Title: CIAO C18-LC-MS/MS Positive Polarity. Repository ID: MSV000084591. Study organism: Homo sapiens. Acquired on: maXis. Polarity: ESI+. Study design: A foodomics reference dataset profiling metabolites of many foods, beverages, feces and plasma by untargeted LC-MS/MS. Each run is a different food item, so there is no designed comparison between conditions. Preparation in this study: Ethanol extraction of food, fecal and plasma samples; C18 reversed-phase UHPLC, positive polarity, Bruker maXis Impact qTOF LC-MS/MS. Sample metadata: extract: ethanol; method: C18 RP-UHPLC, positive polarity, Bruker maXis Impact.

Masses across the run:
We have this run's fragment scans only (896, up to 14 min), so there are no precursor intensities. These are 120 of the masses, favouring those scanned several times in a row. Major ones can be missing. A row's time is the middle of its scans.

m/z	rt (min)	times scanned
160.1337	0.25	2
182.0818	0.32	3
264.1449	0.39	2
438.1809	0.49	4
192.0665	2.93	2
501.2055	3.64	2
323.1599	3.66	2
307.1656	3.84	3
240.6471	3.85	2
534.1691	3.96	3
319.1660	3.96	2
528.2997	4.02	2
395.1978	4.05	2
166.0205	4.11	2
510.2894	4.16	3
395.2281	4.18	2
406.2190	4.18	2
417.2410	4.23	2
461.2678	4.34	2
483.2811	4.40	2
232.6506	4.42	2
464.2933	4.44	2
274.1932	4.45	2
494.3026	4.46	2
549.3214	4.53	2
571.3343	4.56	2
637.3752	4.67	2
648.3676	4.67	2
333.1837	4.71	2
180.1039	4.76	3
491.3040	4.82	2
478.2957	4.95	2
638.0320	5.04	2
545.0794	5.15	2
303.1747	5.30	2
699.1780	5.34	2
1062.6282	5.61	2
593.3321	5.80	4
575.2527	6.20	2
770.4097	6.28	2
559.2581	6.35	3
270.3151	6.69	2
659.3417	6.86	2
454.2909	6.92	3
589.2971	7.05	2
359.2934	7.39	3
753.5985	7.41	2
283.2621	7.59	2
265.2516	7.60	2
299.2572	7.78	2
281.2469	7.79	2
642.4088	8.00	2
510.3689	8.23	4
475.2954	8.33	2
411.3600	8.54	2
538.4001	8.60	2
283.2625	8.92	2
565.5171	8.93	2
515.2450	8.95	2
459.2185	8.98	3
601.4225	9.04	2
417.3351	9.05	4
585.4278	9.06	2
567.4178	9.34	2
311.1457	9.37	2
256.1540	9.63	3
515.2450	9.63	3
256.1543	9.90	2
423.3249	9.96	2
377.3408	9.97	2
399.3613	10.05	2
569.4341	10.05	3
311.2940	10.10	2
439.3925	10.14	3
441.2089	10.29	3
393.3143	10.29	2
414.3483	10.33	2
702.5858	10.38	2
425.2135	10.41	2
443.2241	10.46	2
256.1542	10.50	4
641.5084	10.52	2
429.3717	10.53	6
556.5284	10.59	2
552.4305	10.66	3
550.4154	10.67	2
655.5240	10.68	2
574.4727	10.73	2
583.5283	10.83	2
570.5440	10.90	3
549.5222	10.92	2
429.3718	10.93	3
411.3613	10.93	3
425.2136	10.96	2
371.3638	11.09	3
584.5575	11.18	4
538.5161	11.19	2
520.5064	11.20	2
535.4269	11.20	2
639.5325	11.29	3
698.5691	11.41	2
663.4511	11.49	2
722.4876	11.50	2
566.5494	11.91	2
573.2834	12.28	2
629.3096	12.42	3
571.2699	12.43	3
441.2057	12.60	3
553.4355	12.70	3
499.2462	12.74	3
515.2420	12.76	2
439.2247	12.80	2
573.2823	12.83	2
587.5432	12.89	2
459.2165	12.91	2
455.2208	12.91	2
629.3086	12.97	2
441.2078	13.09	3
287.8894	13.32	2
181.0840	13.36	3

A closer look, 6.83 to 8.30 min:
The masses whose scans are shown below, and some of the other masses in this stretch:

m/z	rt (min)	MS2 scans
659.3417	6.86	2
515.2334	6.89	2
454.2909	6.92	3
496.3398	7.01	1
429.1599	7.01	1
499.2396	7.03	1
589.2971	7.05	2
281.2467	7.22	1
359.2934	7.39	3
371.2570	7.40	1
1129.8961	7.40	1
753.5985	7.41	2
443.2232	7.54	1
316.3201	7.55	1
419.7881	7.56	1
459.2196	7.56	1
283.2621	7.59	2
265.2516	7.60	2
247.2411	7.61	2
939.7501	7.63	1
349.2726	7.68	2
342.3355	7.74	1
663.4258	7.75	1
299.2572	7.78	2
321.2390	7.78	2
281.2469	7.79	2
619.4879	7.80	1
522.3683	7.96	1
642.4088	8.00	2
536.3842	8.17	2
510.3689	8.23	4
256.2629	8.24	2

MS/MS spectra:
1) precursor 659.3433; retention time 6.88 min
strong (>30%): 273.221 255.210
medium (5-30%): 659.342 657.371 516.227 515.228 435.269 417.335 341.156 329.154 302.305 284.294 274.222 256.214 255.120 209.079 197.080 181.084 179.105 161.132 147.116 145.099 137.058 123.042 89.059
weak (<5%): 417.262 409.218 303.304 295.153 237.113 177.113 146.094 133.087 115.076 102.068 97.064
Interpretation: Ion C33H55O11S+, likely [M+H]+ of C33H54O11S; structure open. Confidence 0.75.
Fragment ions:
- 89.059 C4H9O2+
- 97.064 C6H9O+
- 133.087 C6H13O3+
- 147.116 C11H15+
- 161.132 C12H17+
- 197.080 C10H13O4+
- 237.113 C13H17O4+
- 255.120 C17H19S+
- 255.210 C19H27+
- 273.221 C19H29O+
- 303.304 C22H39+
- 329.154 C23H21O2+
- 341.156 C21H25O2S+
- 417.335 C27H45O3+
- 515.228 C25H39O9S+ (C8H16O2 lost)
- 659.342 precursor

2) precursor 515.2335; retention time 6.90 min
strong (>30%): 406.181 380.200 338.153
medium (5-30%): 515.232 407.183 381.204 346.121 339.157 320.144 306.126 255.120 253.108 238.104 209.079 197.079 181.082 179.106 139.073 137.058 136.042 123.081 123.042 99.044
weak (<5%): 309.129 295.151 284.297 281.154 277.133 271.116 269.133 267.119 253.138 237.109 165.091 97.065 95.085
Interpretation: Ion C31H32FN2O4+, likely [M+H]+ of C31H31FN2O4; structure open. Confidence 0.78.
Fragment ions:
- 95.085 C7H11+
- 97.065 C6H9O+
- 99.044 C5H7O2+
- 165.091 C10H13O2+
- 179.106 C11H15O2+
- 238.104 C16H13FN+
- 253.138 C18H18F+
- 267.119 C18H16FO+
- 338.153 C24H20NO+ (C7H12FNO3 lost)
- 515.232 precursor
Ranked candidates for C31H31FN2O4 [M+H]+:
- 0.16 CC(C)c1c(C(=O)Nc2ccc(O)cc2)c(-c2ccccc2)c(-c2ccc(F)cc2)n1CCCCC(=O)O (in silico)
- 0.84 not listed

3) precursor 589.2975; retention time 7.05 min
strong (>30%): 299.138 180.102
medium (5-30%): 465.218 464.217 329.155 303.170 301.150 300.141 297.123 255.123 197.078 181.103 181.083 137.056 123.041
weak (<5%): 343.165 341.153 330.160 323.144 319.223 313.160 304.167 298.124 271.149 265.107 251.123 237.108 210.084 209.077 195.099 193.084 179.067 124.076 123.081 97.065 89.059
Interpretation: Ion C33H41N4O6+, likely [M+H]+ of C33H40N4O6; structure open. Confidence 0.80.
Fragment ions:
- 137.056 C3H9N2O4+
- 180.102 C10H14NO2+
- 197.078 C5H13N2O6+
- 209.077 C6H13N2O6+
- 237.108 C8H17N2O6+
- 297.123 C17H17N2O3+
- 299.138 C17H19N2O3+
- 301.150 C12H21N4O5+
- 303.170 C17H23N2O3+
- 329.155 C23H21O2+
- 464.217 C26H30N3O5+ (C7H11NO lost)
Ranked candidates for C33H40N4O6 [M+H]+:
- 0.22 C=CC1=C(C)C(Cc2[nH]c(Cc3[nH]c(CC4NC(=O)C(C)=C4C=C)c(C)c3CCC(=O)O)c(CCC(=O)O)c2C)NC1=O
- 0.78 not listed

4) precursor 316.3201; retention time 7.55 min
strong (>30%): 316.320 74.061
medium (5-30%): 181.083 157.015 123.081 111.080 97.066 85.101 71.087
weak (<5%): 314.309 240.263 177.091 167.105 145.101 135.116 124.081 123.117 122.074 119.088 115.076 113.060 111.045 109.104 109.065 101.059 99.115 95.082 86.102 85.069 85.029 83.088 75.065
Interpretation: Ion formula probably C19H42NO2+. Confidence 0.84.
Fragment ions:
- 74.061 C3H8NO+
- 85.101 C6H13+
- 111.080 C7H11O+
- 115.076 C6H11O2+
- 316.320 precursor
Ranked candidates:
- 0.12 FA 19:0, CCCCCCCCCCCCCCCCCCC(=O)O as [M+NH4]+
- 0.10 1-O-hexadecyl-2-amino-glycerol, CCCCCCCCCCCCCCCCOCC(N)CO as [M+H]+
- 0.78 not listed

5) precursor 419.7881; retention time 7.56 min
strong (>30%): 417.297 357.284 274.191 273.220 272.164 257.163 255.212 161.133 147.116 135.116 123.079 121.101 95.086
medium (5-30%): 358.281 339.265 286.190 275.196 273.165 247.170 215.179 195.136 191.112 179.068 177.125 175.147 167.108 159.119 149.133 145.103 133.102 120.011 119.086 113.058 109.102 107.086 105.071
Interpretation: Low-mass fragments fit 161.133 C12H17+, 149.133 C11H17+, 147.116 C11H15+, 135.116 C10H15+, 133.102 C10H13+, 121.101 C9H13+, 119.086 C9H11+, 109.102 C8H13+, 107.086 C8H11+, 105.071 C8H9+, 95.086 C7H11+. No confident formula. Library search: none.

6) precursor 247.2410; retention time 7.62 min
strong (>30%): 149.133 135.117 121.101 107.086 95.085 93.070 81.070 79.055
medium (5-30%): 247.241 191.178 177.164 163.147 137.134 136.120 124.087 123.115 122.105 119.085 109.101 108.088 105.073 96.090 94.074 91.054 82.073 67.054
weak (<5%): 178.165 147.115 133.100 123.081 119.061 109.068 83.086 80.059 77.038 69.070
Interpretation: Ion formula C18H31+; adduct and structure open. Confidence 1.00.
Fragment ions:
- 67.054 C5H7+ (C13H24 lost)
- 79.055 C6H7+ (C12H24 lost)
- 81.070 C6H9+ (C12H22 lost)
- 83.086 C6H11+ (C12H20 lost)
- 91.054 C7H7+ (C11H24 lost)
- 93.070 C7H9+ (C11H22 lost)
- 95.085 C7H11+ (C11H20 lost)
- 107.086 C8H11+ (C10H20 lost)
- 109.101 C8H13+ (C10H18 lost)
- 119.085 C9H11+ (C9H20 lost)
- 121.101 C9H13+ (C9H18 lost)
- 135.117 C10H15+ (C8H16 lost)
- 149.133 C11H17+ (C7H14 lost)
- 177.164 C13H21+ (C5H10 lost)
- 247.241 precursor

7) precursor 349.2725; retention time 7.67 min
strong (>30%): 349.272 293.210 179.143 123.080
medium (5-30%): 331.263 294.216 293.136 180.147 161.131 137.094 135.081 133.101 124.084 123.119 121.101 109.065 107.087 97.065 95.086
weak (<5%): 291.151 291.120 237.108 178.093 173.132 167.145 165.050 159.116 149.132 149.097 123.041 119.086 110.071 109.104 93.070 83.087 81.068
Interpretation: Ion formula C22H37O3+; adduct and structure open. Confidence 0.99.
Fragment ions:
- 93.070 C7H9+
- 95.086 C7H11+
- 97.065 C6H9O+
- 109.065 C7H9O+
- 121.101 C9H13+
- 133.101 C10H13+
- 135.081 C9H11O+
- 149.097 C10H13O+
- 179.143 C12H19O+ (C10H18O2 lost)
- 293.210 C18H29O3+ (C4H8 lost)
- 331.263 C22H35O2+ (H2O lost)
- 349.272 precursor

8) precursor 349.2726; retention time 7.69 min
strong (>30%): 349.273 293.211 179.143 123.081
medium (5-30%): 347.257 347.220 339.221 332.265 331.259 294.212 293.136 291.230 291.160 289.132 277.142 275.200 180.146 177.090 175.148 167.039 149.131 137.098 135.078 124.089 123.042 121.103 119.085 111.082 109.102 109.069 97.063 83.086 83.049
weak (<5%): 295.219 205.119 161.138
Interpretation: Ion C22H37O3+, likely [M+H]+ of C22H36O3; structure open. Confidence 0.80.
Fragment ions:
- 83.049 C5H7O+
- 83.086 C6H11+
- 109.102 C8H13+
- 119.085 C9H11+
- 175.148 C13H19+ (C9H18O3 lost)
- 177.090 C11H13O2+ (C11H24O lost)
- 179.143 C12H19O+ (C10H18O2 lost)
- 275.200 C18H27O2+ (C4H10O lost)
- 291.230 C19H31O2+ (C3H6O lost)
- 293.211 C18H29O3+ (C4H8 lost)
- 349.273 precursor

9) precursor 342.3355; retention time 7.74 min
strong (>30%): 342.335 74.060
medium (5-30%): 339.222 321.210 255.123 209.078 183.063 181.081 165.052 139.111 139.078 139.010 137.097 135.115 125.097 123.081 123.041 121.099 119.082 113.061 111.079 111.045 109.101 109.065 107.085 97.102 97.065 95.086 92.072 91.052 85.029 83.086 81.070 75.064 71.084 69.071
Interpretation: Ion formula probably C21H44NO2+. Confidence 0.52.
Fragment ions:
- 74.060 C3H8NO+
- 81.070 C6H9+
- 83.086 C6H11+
- 85.029 C4H5O2+
- 92.072 C3H10NO2+
- 95.086 C7H11+
- 97.065 C6H9O+
- 97.102 C7H13+
- 107.085 C8H11+
- 109.065 C7H9O+
- 109.101 C8H13+
- 125.097 C8H13O+
- 137.097 C9H13O+
- 139.111 C9H15O+
- 342.335 precursor

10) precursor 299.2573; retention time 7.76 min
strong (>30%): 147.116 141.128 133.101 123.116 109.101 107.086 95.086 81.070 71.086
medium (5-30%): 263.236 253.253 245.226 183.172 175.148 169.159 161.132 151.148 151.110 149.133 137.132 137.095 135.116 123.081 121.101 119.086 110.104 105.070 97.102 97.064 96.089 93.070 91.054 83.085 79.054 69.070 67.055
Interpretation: Tentatively 10-Oxooctadecanoic acid, CCCCCCCCC(=O)CCCCCCCCC(=O)O (C18H34O3, [M+H]+). Confidence 0.65. Class: Fatty Acyls.
Fragment ions:
- 67.055 C5H7+
- 69.070 C5H9+
- 71.086 C5H11+
- 79.054 C6H7+
- 81.070 C6H9+
- 83.085 C6H11+
- 91.054 C7H7+
- 93.070 C7H9+
- 95.086 C7H11+
- 97.064 C6H9O+
- 97.102 C7H13+
- 105.070 C8H9+
- 107.086 C8H11+
- 109.101 C8H13+ (C10H22O3 lost)
- 119.086 C9H11+
- 121.101 C9H13+
- 123.116 C9H15+ (C9H20O3 lost)
- 133.101 C10H13+
- 137.132 C10H17+ (C8H18O3 lost)
- 141.128 C9H17O+ (C9H18O2 lost)
- 147.116 C11H15+
- 149.133 C11H17+
- 151.148 C11H19+ (C7H16O3 lost)
- 161.132 C12H17+
- 169.159 C11H21O+ (C7H14O2 lost)
- 245.226 C18H29+ (3 H2O lost)
- 253.253 C17H33O+ (CH2O2 lost)
- 263.236 C18H31O+ (2 H2O lost)
Ranked candidates for C18H34O3 [M+H]+:
- 0.65 10-Oxooctadecanoic acid, CCCCCCCCC(=O)CCCCCCCCC(=O)O
- 0.35 not listed

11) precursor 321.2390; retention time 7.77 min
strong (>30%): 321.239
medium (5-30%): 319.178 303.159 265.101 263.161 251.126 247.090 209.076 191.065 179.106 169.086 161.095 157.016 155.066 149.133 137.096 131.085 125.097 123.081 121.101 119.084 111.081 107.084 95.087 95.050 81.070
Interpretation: Appears at about the same time as scan 10, and together they fit one molecule, C18H34O3, as [M+H]+ there and [M+Na]+ here. The ion is then C18H34NaO3+.
Fragment ions:
- 81.070 C6H9+
- 95.087 C7H11+
- 111.081 C7H11O+
- 121.101 C9H13+
- 131.085 C10H11+
- 137.096 C9H13O+
- 149.133 C11H17+
- 161.095 C9H14NaO+ (C9H20O2 lost)
- 263.161 C14H24NaO3+ (C4H10 lost)
- 321.239 precursor

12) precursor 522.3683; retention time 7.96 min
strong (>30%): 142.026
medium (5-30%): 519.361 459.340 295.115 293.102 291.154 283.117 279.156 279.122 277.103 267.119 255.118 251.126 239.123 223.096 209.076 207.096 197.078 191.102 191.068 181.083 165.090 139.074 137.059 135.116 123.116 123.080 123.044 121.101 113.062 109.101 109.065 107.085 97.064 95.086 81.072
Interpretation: Low-mass fragments fit 123.116 C9H15+, 121.101 C9H13+, 109.101 C8H13+, 107.085 C8H11+, 95.086 C7H11+. No confident formula. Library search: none.

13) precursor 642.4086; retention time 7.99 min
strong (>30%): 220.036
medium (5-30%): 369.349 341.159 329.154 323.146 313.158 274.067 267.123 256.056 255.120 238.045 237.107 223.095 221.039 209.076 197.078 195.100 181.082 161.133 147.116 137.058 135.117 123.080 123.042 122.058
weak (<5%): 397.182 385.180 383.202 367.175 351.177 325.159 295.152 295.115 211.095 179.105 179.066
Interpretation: Low-mass fragments fit 161.133 C12H17+, 147.116 C11H15+, 135.117 C10H15+. No confident formula. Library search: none.

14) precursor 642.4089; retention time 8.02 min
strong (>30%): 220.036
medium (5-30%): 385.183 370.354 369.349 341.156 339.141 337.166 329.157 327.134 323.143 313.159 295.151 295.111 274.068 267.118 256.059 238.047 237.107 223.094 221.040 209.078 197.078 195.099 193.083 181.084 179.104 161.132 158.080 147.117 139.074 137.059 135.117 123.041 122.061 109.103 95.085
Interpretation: Low-mass fragments fit 161.132 C12H17+, 147.117 C11H15+, 135.117 C10H15+, 122.061 C7H8NO+, 95.085 C7H11+. No confident formula. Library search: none.

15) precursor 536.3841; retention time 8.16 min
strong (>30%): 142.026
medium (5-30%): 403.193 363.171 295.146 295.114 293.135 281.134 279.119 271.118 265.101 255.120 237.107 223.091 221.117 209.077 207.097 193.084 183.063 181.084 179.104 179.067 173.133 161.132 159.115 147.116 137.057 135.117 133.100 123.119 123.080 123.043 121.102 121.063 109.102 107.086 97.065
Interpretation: Low-mass fragments fit 173.133 C13H17+, 161.132 C12H17+, 135.117 C10H15+, 121.102 C9H13+, 109.102 C8H13+, 107.086 C8H11+, 97.065 C6H9O+. No confident formula. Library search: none.

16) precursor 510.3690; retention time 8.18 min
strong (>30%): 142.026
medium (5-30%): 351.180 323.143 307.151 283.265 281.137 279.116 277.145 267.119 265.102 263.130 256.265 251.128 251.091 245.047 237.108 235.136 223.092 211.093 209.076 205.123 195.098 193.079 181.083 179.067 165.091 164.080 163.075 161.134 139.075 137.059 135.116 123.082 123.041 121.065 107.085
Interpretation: Ion formula probably C29H53NO4P+. A better scan would help confirm this.

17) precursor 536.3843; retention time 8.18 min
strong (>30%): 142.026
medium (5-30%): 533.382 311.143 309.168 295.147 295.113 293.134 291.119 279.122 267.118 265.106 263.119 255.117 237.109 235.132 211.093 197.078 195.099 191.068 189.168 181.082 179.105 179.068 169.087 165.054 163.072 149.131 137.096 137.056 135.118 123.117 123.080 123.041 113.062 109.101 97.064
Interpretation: Low-mass fragments fit 123.117 C9H15+, 109.101 C8H13+. No confident formula. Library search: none.

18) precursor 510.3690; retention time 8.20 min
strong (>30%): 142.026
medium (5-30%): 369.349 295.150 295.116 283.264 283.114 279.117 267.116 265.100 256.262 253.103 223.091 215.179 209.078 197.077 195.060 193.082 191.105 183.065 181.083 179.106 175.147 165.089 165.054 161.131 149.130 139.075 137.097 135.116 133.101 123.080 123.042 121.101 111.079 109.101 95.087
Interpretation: Tentatively CC(C)CCCC(C)C1CCC2C3CC=C4CC(OP(=O)(O)OCCN)CCC4(C)C3CCC12C or a related isomer (C29H52NO4P, [M+H]+). Confidence 0.56.
Fragment ions:
- 109.101 C8H13+
- 121.101 C9H13+
- 133.101 C10H13+
- 135.116 C10H15+
- 137.097 C9H13O+
- 142.026 C2H9NO4P+
- 161.131 C12H17+
- 175.147 C13H19+
- 215.179 C16H23+
- 256.262 C16H34NO+
Ranked candidates:
- 0.15 CC(C)CCCC(C)C1CCC2C3CC=C4CC(OP(=O)(O)OCCN)CCC4(C)C3CCC12C as [M+H]+
- 0.05 CC(C)CCCC(C)C1CCC2C3CC=C4CC(OP5(=O)OCCO5)CCC4(C)C3CCC12C as [M+NH4]+
- 0.80 not listed

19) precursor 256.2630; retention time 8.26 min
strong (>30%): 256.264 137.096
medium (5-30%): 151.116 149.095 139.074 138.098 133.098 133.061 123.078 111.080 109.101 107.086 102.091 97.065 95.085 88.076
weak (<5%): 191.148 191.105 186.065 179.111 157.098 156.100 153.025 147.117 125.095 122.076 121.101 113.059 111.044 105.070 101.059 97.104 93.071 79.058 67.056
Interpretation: Ion formula C16H34NO+; adduct and structure open. May be an in-source fragment.

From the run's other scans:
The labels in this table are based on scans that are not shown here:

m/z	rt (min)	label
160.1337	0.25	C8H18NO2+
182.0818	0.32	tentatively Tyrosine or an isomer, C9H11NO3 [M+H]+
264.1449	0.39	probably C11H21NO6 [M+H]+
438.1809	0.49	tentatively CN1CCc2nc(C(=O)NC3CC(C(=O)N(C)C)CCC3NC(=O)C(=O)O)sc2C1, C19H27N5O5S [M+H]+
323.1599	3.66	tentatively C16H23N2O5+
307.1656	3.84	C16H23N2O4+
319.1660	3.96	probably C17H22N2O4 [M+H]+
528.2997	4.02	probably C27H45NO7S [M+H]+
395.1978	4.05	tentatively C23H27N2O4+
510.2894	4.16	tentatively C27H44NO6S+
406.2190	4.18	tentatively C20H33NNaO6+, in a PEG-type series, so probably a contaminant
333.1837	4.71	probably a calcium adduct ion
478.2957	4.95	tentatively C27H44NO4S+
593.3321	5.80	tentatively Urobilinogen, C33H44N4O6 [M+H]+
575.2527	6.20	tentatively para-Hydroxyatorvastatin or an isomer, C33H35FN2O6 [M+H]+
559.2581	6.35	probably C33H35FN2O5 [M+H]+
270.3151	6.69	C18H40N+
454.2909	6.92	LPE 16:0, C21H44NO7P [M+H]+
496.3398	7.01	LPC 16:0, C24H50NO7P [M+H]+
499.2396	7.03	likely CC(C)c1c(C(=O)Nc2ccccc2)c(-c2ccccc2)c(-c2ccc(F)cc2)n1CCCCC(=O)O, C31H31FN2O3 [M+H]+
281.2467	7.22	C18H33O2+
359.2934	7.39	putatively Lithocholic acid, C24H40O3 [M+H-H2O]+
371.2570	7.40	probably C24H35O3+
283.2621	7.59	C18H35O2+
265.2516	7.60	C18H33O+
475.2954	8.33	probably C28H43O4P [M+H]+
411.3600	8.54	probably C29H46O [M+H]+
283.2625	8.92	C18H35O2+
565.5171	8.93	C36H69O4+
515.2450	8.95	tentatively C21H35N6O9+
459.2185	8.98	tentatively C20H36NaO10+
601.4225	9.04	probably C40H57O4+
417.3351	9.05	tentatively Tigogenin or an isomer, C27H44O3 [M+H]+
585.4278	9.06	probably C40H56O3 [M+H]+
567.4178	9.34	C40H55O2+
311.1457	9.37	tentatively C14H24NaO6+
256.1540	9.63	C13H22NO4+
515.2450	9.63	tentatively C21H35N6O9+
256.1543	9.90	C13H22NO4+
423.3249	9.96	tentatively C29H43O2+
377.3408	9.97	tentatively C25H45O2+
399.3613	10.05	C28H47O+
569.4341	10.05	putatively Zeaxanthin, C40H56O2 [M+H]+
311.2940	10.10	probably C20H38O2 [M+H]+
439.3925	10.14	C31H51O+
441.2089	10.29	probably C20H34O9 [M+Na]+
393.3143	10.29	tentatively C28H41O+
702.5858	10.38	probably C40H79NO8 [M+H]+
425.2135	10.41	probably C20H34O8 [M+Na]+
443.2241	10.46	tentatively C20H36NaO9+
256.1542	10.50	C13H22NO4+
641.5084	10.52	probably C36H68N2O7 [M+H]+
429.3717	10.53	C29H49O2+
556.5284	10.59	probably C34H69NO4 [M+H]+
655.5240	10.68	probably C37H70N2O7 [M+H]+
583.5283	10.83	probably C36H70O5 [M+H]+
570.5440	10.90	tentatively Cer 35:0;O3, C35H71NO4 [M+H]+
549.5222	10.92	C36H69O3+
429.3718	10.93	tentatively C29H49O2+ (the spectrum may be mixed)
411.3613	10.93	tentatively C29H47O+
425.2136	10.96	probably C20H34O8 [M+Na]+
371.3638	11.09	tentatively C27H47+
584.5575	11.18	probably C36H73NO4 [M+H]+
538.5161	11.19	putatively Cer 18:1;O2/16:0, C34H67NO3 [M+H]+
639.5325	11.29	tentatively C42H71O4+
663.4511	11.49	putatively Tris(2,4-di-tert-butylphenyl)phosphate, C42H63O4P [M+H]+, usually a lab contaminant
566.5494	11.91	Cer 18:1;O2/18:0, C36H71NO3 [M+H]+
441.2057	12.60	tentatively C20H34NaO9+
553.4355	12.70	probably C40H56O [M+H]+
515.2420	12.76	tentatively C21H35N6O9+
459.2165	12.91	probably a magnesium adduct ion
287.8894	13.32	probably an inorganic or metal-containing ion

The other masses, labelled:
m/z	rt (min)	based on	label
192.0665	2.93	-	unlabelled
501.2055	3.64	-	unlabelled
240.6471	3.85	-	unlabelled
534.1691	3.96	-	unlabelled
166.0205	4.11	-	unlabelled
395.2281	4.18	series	probably an ethoxylated polymer, in a series with steps of C2H4O
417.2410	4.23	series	probably an ethoxylated polymer, in a series with steps of C2H4O
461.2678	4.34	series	probably an ethoxylated polymer, in a series with steps of C2H4O
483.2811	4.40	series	probably an ethoxylated polymer, in a series with steps of C2H4O
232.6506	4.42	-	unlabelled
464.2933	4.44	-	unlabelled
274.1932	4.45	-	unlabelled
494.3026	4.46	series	probably an ethoxylated polymer, in a series with steps of C2H4O
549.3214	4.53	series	probably an ethoxylated polymer, in a series with steps of C2H4O
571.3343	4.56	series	probably an ethoxylated polymer, in a series with steps of C2H4O
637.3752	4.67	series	probably an ethoxylated polymer, in a series with steps of C2H4O
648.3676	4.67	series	probably an ethoxylated polymer, in a series with steps of C2H4O
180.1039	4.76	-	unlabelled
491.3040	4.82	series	probably an ethoxylated polymer, in a series with steps of C2H4O
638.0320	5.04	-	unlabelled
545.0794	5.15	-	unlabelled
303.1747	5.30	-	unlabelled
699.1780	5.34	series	probably an ethoxylated polymer, in a series with steps of C2H4O
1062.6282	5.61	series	probably an ethoxylated polymer, in a series with steps of C2H4O
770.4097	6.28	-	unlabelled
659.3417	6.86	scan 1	probably C33H54O11S [M+H]+
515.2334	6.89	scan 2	probably C31H31FN2O4 [M+H]+
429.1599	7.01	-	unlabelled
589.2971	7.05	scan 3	probably C33H40N4O6 [M+H]+
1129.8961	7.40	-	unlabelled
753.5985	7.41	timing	probably [2M+H]+ of the molecule that gives 359.2934 (putatively Lithocholic acid)
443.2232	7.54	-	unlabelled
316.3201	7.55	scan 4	tentatively C19H42NO2+
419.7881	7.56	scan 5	unlabelled
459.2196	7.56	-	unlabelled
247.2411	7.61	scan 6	C18H31+
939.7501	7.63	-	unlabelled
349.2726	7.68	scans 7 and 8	probably C22H36O3 [M+H]+
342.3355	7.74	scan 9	tentatively C21H44NO2+
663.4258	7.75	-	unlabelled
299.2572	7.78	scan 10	tentatively 10-Oxooctadecanoic acid, C18H34O3 [M+H]+
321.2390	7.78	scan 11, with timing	probably [M+Na]+ of the molecule that gives 299.2572 (tentatively 10-Oxooctadecanoic acid)
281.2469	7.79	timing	probably [M+H-H2O]+ of the molecule that gives 299.2572 (tentatively 10-Oxooctadecanoic acid)
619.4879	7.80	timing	probably [2M+Na]+ of the molecule that gives 299.2572 (tentatively 10-Oxooctadecanoic acid)
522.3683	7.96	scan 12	unlabelled
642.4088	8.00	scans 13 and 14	unlabelled
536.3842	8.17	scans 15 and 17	unlabelled
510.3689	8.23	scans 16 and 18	tentatively CC(C)CCCC(C)C1CCC2C3CC=C4CC(OP(=O)(O)OCCN)CCC4(C)C3CCC12C or an isomer, C29H52NO4P [M+H]+
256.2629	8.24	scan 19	probably C16H34NO+
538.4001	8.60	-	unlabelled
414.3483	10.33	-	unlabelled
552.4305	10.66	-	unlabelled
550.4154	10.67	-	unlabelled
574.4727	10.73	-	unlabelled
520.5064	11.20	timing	probably [M+H-H2O]+ of the molecule that gives 538.5161 (putatively Cer 18:1;O2/16:0)
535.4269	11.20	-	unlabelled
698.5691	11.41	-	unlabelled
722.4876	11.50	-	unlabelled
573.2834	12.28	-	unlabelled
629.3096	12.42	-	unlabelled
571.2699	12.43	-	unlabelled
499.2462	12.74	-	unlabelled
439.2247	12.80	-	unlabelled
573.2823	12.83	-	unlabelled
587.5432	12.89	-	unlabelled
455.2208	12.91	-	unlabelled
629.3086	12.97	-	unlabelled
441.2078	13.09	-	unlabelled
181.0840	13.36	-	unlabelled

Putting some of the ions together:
- At 7.39 min, 2 masses probably come from one molecule, putatively Lithocholic acid (C24H40O3): 359.2934 [M+H-H2O]+ and 753.5985 [2M+H]+.
- At 7.78 min, 4 masses probably come from one molecule, tentatively 10-Oxooctadecanoic acid (C18H34O3): 299.2572 [M+H]+, 321.2390 [M+Na]+, 281.2469 [M+H-H2O]+ and 619.4879 [2M+Na]+.
- At 11.19 min, 2 masses probably come from one molecule, putatively Cer 18:1;O2/16:0 (C34H67NO3): 538.5161 [M+H]+ and 520.5064 [M+H-H2O]+.